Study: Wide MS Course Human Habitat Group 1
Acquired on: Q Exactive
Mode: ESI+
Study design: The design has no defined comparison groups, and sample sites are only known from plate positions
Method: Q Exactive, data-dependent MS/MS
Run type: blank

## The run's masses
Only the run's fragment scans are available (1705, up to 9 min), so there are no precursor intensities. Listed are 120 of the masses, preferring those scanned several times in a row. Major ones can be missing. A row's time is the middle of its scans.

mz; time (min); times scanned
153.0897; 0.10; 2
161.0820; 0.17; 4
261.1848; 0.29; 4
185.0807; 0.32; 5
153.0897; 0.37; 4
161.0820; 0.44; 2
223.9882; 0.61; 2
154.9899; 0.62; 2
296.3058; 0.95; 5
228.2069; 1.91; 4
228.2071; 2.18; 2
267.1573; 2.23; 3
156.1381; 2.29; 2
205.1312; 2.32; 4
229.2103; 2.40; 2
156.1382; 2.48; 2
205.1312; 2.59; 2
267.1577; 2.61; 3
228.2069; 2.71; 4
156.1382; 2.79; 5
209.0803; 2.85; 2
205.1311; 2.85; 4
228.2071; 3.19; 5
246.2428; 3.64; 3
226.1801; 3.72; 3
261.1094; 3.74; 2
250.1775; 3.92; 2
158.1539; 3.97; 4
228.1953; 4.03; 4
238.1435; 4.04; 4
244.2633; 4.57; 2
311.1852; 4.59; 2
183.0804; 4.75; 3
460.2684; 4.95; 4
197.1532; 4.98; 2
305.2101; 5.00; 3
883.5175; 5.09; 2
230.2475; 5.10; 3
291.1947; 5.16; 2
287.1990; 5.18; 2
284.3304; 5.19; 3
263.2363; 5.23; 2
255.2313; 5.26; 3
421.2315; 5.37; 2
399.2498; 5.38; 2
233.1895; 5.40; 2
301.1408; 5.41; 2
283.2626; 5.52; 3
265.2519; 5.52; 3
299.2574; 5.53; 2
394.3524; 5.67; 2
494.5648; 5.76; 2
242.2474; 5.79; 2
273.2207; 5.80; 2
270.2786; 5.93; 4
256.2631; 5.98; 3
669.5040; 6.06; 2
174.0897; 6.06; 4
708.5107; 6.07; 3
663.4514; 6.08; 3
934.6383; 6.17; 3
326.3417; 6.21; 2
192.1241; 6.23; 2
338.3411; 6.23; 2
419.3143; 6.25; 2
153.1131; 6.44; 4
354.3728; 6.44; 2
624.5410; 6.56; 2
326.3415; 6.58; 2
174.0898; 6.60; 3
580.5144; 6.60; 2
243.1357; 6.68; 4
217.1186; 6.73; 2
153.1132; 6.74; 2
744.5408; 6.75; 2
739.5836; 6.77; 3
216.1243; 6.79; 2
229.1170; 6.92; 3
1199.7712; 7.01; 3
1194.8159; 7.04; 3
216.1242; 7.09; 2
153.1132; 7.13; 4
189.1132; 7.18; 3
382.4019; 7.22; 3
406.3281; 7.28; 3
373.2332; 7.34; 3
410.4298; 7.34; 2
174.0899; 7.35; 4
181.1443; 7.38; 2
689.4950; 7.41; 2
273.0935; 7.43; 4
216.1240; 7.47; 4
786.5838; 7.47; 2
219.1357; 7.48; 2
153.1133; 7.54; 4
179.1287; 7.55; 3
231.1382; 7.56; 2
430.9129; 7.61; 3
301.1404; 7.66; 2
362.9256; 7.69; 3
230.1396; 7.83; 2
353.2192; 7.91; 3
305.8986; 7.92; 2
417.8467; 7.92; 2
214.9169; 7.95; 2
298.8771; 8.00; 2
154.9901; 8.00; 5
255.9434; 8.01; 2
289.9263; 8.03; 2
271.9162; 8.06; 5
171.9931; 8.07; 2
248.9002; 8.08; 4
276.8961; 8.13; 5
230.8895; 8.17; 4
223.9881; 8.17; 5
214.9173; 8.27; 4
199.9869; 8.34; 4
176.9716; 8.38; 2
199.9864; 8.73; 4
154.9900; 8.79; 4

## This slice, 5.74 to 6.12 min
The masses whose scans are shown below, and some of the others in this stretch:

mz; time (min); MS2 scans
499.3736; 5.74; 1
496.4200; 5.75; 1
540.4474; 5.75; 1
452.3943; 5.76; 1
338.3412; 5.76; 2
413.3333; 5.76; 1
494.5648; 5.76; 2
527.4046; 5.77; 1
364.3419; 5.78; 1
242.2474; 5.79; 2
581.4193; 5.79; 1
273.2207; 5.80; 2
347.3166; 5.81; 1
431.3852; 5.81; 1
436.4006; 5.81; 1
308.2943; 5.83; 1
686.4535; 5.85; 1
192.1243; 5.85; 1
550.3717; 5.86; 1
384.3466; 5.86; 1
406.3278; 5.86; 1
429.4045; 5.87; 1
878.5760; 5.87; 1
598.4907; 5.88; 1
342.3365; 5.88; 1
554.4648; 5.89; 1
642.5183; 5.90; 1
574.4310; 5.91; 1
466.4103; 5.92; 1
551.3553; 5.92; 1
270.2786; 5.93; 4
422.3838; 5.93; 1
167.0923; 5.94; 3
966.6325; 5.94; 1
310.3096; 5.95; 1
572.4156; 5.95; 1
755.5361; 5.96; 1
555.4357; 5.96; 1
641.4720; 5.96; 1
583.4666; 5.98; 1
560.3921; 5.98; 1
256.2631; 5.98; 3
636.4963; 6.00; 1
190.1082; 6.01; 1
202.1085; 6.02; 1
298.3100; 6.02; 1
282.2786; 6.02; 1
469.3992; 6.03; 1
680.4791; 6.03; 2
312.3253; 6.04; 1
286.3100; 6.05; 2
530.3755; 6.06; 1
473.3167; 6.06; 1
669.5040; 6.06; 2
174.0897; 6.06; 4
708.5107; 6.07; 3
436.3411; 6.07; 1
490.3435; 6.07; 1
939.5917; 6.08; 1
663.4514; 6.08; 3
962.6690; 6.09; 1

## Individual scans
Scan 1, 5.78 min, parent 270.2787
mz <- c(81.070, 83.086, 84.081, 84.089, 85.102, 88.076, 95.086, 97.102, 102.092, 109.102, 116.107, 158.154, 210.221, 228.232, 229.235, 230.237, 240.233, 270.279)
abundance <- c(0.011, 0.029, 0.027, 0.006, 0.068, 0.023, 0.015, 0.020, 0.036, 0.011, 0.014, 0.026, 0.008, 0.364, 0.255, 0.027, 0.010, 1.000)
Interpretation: Likely formula C17H35NO ([M+H]+, ion C17H36NO+).
Fragment ions: 270.279 C17H36NO+ precursor | 228.232 C14H30NO+ loss of C3H6 | 158.154 C9H20NO+ loss of C8H16 | 102.092 C5H12NO+ loss of C12H24 | 97.102 C7H13+ loss of C10H23NO | 95.086 C7H11+ | 88.076 C4H10NO+ loss of C13H26 | 85.102 C6H13+ loss of C11H23NO | 84.081 C5H10N+ loss of C12H26O | 83.086 C6H11+ loss of C11H25NO

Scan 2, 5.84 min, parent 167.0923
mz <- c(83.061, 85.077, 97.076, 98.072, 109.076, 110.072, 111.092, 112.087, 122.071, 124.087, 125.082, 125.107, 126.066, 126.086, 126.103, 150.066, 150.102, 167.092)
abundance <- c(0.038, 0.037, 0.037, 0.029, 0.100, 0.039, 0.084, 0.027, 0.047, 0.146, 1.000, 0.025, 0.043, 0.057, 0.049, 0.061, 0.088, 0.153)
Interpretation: Composition C7H11N4O+; not identified further. Likely class: Organonitrogen compounds.
Fragment ions: 167.092 C7H11N4O+ precursor | 150.066 C7H8N3O+ loss of NH3 | 126.066 C5H8N3O+ loss of C2H3N | 125.082 C5H9N4+ loss of C2H2O | 124.087 C6H10N3+ loss of HNCO | 122.071 C6H8N3+ loss of CH3NO | 111.092 C6H11N2+ loss of CN2O | 109.076 C6H9N2+ loss of CH2N2O

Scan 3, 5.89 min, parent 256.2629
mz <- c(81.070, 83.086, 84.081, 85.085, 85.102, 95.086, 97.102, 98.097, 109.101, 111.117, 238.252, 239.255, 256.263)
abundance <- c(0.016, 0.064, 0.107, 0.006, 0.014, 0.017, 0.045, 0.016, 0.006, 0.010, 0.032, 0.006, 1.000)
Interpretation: Composition C16H34NO+; not identified further.
Fragment ions: 256.263 C16H34NO+ precursor | 238.252 C16H32N+ loss of H2O | 111.117 C8H15+ loss of C8H19NO | 109.101 C8H13+ | 98.097 C6H12N+ loss of C10H22O | 97.102 C7H13+ loss of C9H21NO | 95.086 C7H11+ | 85.102 C6H13+ loss of C10H21NO | 84.081 C5H10N+ loss of C11H24O | 83.086 C6H11+ loss of C10H23NO | 81.070 C6H9+

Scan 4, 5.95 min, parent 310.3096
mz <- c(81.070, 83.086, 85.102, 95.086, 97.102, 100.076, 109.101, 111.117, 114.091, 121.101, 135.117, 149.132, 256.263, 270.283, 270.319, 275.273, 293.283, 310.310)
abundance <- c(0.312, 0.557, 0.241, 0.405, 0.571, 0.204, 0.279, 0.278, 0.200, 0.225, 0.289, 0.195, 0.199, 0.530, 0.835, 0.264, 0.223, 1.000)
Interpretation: Composition C20H40NO+; not identified further.
Fragment ions: 310.310 C20H40NO+ precursor | 256.263 C16H34NO+ loss of C4H6 | 149.132 C11H17+ | 135.117 C10H15+ | 121.101 C9H13+ | 114.091 C6H12NO+ loss of C14H28 | 111.117 C8H15+ loss of C12H25NO | 109.101 C8H13+ | 100.076 C5H10NO+ | 97.102 C7H13+ | 95.086 C7H11+ | 85.102 C6H13+ | 83.086 C6H11+ | 81.070 C6H9+

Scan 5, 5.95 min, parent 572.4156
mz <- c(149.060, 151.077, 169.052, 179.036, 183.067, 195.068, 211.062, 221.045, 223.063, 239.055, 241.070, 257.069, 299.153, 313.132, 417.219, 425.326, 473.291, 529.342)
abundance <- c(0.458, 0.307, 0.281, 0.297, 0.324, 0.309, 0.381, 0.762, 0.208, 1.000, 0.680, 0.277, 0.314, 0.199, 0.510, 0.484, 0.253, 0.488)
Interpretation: Best ion formula, uncertain: C31H58NO8+.
Fragment ions: 425.326 C25H45O5+ loss of C6H13NO3 | 241.070 C11H13O6+ | 239.055 C11H11O6+ | 221.045 C11H9O5+ | 195.068 C13H9NO+• | 183.067 C12H9NO+• | 169.052 C11H7NO+• | 149.060 C9H9O2+

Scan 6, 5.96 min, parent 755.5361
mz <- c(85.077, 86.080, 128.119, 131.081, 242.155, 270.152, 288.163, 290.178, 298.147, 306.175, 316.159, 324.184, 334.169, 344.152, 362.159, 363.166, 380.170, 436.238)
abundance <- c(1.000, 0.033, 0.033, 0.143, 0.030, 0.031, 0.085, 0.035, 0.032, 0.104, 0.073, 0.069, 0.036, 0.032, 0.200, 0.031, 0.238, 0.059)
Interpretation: Low-mass fragments fit 131.081 C5H11N2O2+, 85.077 C4H9N2+. Formula: undetermined. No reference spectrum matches.

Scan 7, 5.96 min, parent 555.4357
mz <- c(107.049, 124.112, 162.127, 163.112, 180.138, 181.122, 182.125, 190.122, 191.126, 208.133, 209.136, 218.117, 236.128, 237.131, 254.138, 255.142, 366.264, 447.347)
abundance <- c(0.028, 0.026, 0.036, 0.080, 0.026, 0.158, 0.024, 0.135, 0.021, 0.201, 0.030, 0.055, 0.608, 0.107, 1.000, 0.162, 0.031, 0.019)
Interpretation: Best ion formula, uncertain: C31H59N2O6+.
Fragment ions: 254.138 C13H20NO4+ | 236.128 C13H18NO3+ | 218.117 C13H16NO2+ | 208.133 C12H18NO2+ | 190.122 C12H16NO+ | 181.122 C11H17O2+ | 163.112 C11H15O+

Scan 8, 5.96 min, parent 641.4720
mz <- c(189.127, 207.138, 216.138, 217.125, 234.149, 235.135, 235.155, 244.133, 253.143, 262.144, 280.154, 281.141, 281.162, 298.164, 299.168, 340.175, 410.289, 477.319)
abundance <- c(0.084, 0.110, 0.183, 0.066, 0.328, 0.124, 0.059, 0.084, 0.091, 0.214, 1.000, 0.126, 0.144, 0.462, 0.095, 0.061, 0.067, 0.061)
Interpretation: Best ion formula, uncertain: C35H65N2O8+.

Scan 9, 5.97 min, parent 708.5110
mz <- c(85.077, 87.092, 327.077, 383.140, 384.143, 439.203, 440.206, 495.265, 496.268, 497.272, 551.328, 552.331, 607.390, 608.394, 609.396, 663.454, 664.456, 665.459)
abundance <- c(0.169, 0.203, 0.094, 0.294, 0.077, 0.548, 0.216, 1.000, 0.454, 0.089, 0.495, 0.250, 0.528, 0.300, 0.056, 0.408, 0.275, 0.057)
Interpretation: Low-mass fragments fit 87.092 C4H11N2+, 85.077 C4H9N2+. Formula: undetermined. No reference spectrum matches.

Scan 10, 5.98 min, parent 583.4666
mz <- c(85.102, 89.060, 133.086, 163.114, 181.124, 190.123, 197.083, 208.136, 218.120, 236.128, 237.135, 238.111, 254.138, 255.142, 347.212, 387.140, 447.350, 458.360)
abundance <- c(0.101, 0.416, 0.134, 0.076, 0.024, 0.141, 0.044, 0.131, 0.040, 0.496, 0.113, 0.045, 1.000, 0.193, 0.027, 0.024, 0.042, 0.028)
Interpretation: Low-mass fragments fit 133.086 C6H13O3+, 89.060 C4H9O2+. Often a marker: 89.060 (polyethylene glycol unit); isomers are possible. Formula: undetermined. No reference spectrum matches.

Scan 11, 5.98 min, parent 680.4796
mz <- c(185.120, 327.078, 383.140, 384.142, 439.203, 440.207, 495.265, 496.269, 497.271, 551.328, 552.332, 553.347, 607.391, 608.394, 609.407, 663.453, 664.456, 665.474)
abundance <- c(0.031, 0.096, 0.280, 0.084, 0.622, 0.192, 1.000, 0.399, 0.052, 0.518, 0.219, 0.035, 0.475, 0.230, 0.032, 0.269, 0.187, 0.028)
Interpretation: Composition C42H67NO4P+; not identified further.

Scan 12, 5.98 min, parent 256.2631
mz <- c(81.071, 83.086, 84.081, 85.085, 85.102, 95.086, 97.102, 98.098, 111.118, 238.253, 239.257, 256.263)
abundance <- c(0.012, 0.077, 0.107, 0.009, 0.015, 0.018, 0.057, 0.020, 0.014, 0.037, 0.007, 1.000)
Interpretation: Composition C16H34NO+; not identified further.
Fragment ions: 256.263 C16H34NO+ precursor | 238.253 C16H32N+ loss of H2O | 97.102 C7H13+ loss of C9H21NO | 95.086 C7H11+ | 85.102 C6H13+ loss of C10H21NO | 84.081 C5H10N+ loss of C11H24O | 83.086 C6H11+ loss of C10H23NO | 81.071 C6H9+

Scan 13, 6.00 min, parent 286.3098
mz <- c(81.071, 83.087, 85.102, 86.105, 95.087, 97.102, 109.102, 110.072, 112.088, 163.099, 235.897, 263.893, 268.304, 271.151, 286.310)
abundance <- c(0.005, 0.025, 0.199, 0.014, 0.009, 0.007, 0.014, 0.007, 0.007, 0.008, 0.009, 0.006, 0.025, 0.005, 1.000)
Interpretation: Composition C18H40NO+; not identified further.
Fragment ions: 286.310 C18H40NO+ precursor | 109.102 C8H13+ | 95.087 C7H11+ | 85.102 C6H13+ | 83.087 C6H11+

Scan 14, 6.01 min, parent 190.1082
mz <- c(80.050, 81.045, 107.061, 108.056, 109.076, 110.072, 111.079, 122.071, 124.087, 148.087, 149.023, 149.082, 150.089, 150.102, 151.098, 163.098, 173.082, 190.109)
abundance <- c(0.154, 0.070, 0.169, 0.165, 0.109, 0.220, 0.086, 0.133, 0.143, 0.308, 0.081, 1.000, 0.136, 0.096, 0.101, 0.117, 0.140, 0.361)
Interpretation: Composition C9H12N5+; not identified further.
Fragment ions: 190.109 C9H12N5+ precursor | 173.082 C9H9N4+ loss of NH3 | 163.098 C8H11N4+ loss of HCN | 151.098 C7H11N4+ loss of C2HN | 150.102 C8H12N3+ loss of CN2 | 149.082 C7H9N4+ loss of C2H3N | 148.087 C8H10N3+ loss of CH2N2 | 124.087 C6H10N3+ loss of C3H2N2 | 122.071 C6H8N3+ loss of C3H4N2 | 110.072 C5H8N3+ loss of C4H4N2 | 109.076 C6H9N2+ loss of C3H3N3 | 108.056 C5H6N3+ loss of C4H6N2 | 107.061 C6H7N2+ loss of C3H5N3 | 81.045 C4H5N2+ loss of C5H7N3 | 80.050 C5H6N+ loss of C4H6N4

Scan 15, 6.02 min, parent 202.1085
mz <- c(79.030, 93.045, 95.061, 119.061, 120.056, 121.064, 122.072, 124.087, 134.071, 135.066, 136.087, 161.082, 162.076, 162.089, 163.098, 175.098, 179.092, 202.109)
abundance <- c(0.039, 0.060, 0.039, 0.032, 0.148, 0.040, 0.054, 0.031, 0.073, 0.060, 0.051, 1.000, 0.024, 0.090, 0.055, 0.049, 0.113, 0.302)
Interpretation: Composition C10H12N5+; not identified further.
Fragment ions: 202.109 C10H12N5+ precursor | 175.098 C9H11N4+ loss of HCN | 163.098 C8H11N4+ loss of C2HN | 161.082 C8H9N4+ loss of C2H3N | 136.087 C7H10N3+ loss of C3H2N2 | 135.066 C6H7N4+ loss of C4H5N | 134.071 C7H8N3+ loss of C3H4N2 | 122.072 C6H8N3+ loss of C4H4N2 | 120.056 C6H6N3+ loss of C4H6N2 | 93.045 C5H5N2+ loss of C5H7N3

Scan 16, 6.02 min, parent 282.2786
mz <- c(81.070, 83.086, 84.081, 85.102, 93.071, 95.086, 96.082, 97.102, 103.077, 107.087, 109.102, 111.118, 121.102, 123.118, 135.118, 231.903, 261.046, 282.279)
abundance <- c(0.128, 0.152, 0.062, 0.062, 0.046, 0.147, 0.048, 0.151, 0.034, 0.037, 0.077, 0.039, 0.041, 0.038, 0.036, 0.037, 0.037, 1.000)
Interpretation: Composition C18H36NO+; not identified further. Possibly formed in the source.
Fragment ions: 282.279 C18H36NO+ precursor | 121.102 C9H13+ | 109.102 C8H13+ loss of C10H23NO | 97.102 C7H13+ loss of C11H23NO | 95.086 C7H11+ loss of C11H25NO | 85.102 C6H13+ loss of C12H23NO | 84.081 C5H10N+ loss of C13H26O | 83.086 C6H11+ loss of C12H25NO | 81.070 C6H9+

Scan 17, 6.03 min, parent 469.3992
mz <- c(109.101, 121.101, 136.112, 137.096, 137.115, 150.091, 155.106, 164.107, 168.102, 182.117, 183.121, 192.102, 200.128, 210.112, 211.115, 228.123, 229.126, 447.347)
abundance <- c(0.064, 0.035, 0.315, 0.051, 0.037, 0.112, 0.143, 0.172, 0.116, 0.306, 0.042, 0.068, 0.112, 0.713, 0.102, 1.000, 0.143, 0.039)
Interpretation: Tentative formulas, best first: C27H53N2O4+, score 0.76. If right, neutral C27H52N2O4, [M+H]+. Under C27H53N2O4+: assigned product ions: 228.123 C11H18NO4+, 210.112 C11H16NO3+, 200.128 C10H18NO3+, 192.102 C11H14NO2+, 182.117 C10H16NO2+, 168.102 C9H14NO2+, 164.107 C10H14NO+, 155.106 C9H15O2+, 150.091 C9H12NO+, 137.096 C9H13O+, 136.112 C9H14N+, 109.101 C8H13+. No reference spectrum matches.

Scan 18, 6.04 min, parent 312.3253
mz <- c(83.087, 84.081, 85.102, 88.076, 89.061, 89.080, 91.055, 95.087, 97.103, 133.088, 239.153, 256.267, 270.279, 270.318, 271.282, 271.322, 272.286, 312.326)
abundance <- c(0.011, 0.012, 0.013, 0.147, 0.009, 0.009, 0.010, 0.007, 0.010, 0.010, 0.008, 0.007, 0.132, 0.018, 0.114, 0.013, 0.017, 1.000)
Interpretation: Best ion formula, uncertain: C20H42NO+.
Fragment ions: 312.326 C20H42NO+ precursor | 270.279 C17H36NO+ loss of C3H6 | 88.076 C4H10NO+ | 85.102 C6H13+ | 84.081 C5H10N+

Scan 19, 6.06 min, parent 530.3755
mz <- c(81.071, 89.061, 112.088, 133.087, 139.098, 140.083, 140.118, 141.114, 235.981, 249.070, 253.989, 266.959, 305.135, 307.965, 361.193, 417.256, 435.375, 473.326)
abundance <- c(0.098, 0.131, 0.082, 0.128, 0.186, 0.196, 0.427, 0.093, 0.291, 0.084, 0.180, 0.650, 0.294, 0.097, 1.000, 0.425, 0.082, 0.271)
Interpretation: Low-mass fragments fit 140.118 C7H14N3+, 140.083 C6H10N3O+, 139.098 C6H11N4+. Formula: undetermined. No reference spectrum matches.

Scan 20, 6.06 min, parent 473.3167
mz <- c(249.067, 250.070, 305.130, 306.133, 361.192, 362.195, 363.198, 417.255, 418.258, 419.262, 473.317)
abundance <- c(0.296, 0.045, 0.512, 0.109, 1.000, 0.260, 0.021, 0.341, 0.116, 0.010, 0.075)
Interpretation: Likely formula C29H45O3P ([M+H]+, ion C29H46O3P+).

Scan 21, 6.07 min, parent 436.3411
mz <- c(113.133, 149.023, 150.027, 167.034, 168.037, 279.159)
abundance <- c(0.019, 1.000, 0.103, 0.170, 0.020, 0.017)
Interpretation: Likely formula C26H42O4 ([M+NH4]+, ion C26H46NO4+). Likely class: Benzene and substituted derivatives.
Fragment ions: 167.034 C8H7O4+ | 149.023 C8H5O3+
Structure candidates for C26H42O4 [M+NH4]+, most likely first: Dinonyl phthalate, CCCCCCCCCOC(=O)c1ccccc1C(=O)OCCCCCCCCC 0.10 | dinonan-2-yl benzene-1,3-dicarboxylate, CCCCCCCC(C)OC(=O)c1cccc(C(=O)OC(C)CCCCCCC)c1 0.03 | Di(2,6-dimethyl-4-heptyl) phthalate, CC(C)CC(CC(C)C)OC(=O)c1ccccc1C(=O)OC(CC(C)C)CC(C)C 0.03 | not listed 0.84

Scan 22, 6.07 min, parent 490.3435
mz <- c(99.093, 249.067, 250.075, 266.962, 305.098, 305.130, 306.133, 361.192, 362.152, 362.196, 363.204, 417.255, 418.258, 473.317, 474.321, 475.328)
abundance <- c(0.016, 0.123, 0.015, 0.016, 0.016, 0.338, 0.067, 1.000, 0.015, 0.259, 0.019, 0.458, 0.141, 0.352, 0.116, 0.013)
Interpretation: Comes out with scan 20, and the two masses fit one molecule, C29H45O3P, as [M+H]+ there and [M+NH4]+ here. So this ion is probably C29H49NO3P+.
Fragment ions: 473.317 C29H46O3P+ loss of NH3 | 417.255 C25H38O3P+ loss of C4H11N | 361.192 C21H30O3P+ loss of C8H19N | 305.130 C17H22O3P+ loss of C12H27N | 249.067 C13H14O3P+

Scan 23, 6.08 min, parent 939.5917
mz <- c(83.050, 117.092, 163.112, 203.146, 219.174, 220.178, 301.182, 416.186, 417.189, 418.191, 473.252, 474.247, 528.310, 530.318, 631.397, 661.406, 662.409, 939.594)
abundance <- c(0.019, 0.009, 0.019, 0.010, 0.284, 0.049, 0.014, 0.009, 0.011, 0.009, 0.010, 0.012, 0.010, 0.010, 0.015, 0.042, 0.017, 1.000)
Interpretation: Likely formula C56H84O10 ([M+Na]+, ion C56H84NaO10+).
Fragment ions: 939.594 C56H84NaO10+ precursor | 631.397 C38H56NaO6+ | 219.174 C15H23O+ | 163.112 C11H15O+ | 83.050 C5H7O+
Structure candidates for C56H84O10 [M+Na]+, most likely first: CC(C)(C)c1cc(CCC(=O)OCC(CO)(COC(=O)CCc2cc(C(C)(C)C)c(O)c(C(C)(C)C)c2)COC(=O)CCc2cc(C(C)(C)C)c(O)c(C(C)(C)C)c2)cc(C(C)(C)C)c1O 0.50 | not listed 0.50

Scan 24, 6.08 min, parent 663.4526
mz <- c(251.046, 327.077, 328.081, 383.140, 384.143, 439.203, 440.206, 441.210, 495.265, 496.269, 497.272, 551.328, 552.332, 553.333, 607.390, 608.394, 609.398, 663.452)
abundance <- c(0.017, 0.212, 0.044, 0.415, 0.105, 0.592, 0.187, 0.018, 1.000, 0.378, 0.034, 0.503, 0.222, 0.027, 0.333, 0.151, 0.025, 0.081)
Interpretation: [M+H]+, C42H63O4P, CC(C)(C)c1ccc(OP(=O)(Oc2ccc(C(C)(C)C)cc2C(C)(C)C)Oc2ccc(C(C)(C)C)cc2C(C)(C)C)c(C(C)(C)C)c1, Tris(2,4-di-tert-butylphenyl)phosphate [level 2] Stereochemistry is not determined. Class: Organic acids and derivatives / Organic phosphoric acids and derivatives.
Fragment ions: 663.452 C42H64O4P+ precursor | 495.265 C30H40O4P+ loss of C12H24

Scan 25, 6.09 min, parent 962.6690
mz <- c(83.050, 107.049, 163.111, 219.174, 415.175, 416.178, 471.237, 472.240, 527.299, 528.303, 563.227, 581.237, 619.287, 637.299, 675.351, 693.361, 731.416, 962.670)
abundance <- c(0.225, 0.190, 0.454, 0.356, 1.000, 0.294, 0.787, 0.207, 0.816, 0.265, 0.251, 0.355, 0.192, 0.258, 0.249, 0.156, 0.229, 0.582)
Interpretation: Low-mass fragments fit 107.049 C7H7O+, 83.050 C5H7O+. Formula: undetermined. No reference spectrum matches.

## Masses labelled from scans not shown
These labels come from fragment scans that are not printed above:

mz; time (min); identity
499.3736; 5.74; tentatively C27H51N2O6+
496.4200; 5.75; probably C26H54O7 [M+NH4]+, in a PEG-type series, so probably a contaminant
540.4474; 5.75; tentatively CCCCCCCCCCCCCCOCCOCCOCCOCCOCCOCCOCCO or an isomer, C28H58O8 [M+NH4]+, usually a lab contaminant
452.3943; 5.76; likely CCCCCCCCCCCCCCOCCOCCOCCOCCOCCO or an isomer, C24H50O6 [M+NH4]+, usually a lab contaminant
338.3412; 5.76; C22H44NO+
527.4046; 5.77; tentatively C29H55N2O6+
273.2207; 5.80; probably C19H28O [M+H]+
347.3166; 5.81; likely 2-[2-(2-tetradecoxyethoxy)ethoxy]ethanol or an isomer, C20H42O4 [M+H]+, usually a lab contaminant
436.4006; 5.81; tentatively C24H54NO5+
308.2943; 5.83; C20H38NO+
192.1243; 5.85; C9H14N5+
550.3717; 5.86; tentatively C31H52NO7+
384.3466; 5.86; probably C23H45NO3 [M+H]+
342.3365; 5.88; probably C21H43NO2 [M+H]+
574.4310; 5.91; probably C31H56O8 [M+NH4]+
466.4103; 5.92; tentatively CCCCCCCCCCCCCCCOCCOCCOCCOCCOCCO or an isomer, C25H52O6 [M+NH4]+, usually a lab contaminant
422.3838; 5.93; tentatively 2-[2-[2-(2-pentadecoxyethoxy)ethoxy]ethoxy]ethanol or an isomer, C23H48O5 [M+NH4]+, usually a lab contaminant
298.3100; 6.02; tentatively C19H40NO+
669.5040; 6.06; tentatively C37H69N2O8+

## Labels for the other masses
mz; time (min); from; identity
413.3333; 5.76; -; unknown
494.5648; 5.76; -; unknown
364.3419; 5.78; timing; probably [M+NH4]+ of the molecule that gives 347.3166 (likely 2-[2-(2-tetradecoxyethoxy)ethoxy]ethanol or an isomer), usually a lab contaminant
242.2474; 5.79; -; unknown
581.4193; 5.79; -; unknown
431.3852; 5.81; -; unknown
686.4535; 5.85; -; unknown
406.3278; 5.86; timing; probably [M+Na]+ of the molecule that gives 384.3466 (C23H45NO3)
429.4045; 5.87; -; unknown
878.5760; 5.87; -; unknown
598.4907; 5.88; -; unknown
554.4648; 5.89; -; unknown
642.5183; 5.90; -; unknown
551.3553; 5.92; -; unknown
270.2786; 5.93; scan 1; probably C17H35NO [M+H]+
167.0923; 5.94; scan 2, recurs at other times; C7H11N4O+ (perhaps background, or a peak's tail)
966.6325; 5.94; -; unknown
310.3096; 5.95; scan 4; C20H40NO+
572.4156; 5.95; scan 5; tentatively C31H58NO8+
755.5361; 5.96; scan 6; unknown
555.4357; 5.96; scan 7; tentatively C31H59N2O6+
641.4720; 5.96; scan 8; tentatively C35H65N2O8+
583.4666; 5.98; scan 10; unknown
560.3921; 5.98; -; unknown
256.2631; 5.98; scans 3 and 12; C16H34NO+
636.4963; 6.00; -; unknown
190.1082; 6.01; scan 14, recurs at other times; C9H12N5+ (perhaps background, or a peak's tail)
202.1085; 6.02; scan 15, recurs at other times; C10H12N5+ (perhaps background, or a peak's tail)
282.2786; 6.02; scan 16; C18H36NO+
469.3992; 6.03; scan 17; unknown
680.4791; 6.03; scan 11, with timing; probably [M+NH4]+ of the molecule that gives 663.4514 (putatively Tris(2,4-di-tert-butylphenyl)phosphate), usually a lab contaminant
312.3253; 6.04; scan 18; tentatively C20H42NO+
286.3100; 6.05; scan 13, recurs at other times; C18H40NO+ (perhaps background, or a peak's tail)
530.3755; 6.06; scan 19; unknown
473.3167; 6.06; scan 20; probably C29H45O3P [M+H]+
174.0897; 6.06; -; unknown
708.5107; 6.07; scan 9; unknown
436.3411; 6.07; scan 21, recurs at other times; probably C26H42O4 [M+NH4]+ (perhaps background, or a peak's tail)
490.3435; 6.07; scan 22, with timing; probably [M+NH4]+ of the molecule that gives 473.3167 (C29H45O3P)
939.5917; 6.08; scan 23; probably C56H84O10 [M+Na]+
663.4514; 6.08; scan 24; putatively Tris(2,4-di-tert-butylphenyl)phosphate, C42H63O4P [M+H]+, usually a lab contaminant
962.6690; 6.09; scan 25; unknown

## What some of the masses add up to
- At 5.81 min, 2 masses probably come from one molecule, likely 2-[2-(2-tetradecoxyethoxy)ethoxy]ethanol or an isomer (C20H42O4), usually a lab contaminant: 347.3166 [M+H]+ and 364.3419 [M+NH4]+.
- At 5.86 min, 2 masses probably come from one molecule, C23H45NO3: 384.3466 [M+H]+ and 406.3278 [M+Na]+.
- At 6.06 min, 2 masses probably come from one molecule, C29H45O3P: 473.3167 [M+H]+ and 490.3435 [M+NH4]+.
- At 6.08 min, 2 masses probably come from one molecule, putatively Tris(2,4-di-tert-butylphenyl)phosphate (C42H63O4P), usually a lab contaminant: 663.4514 [M+H]+ and 680.4791 [M+NH4]+.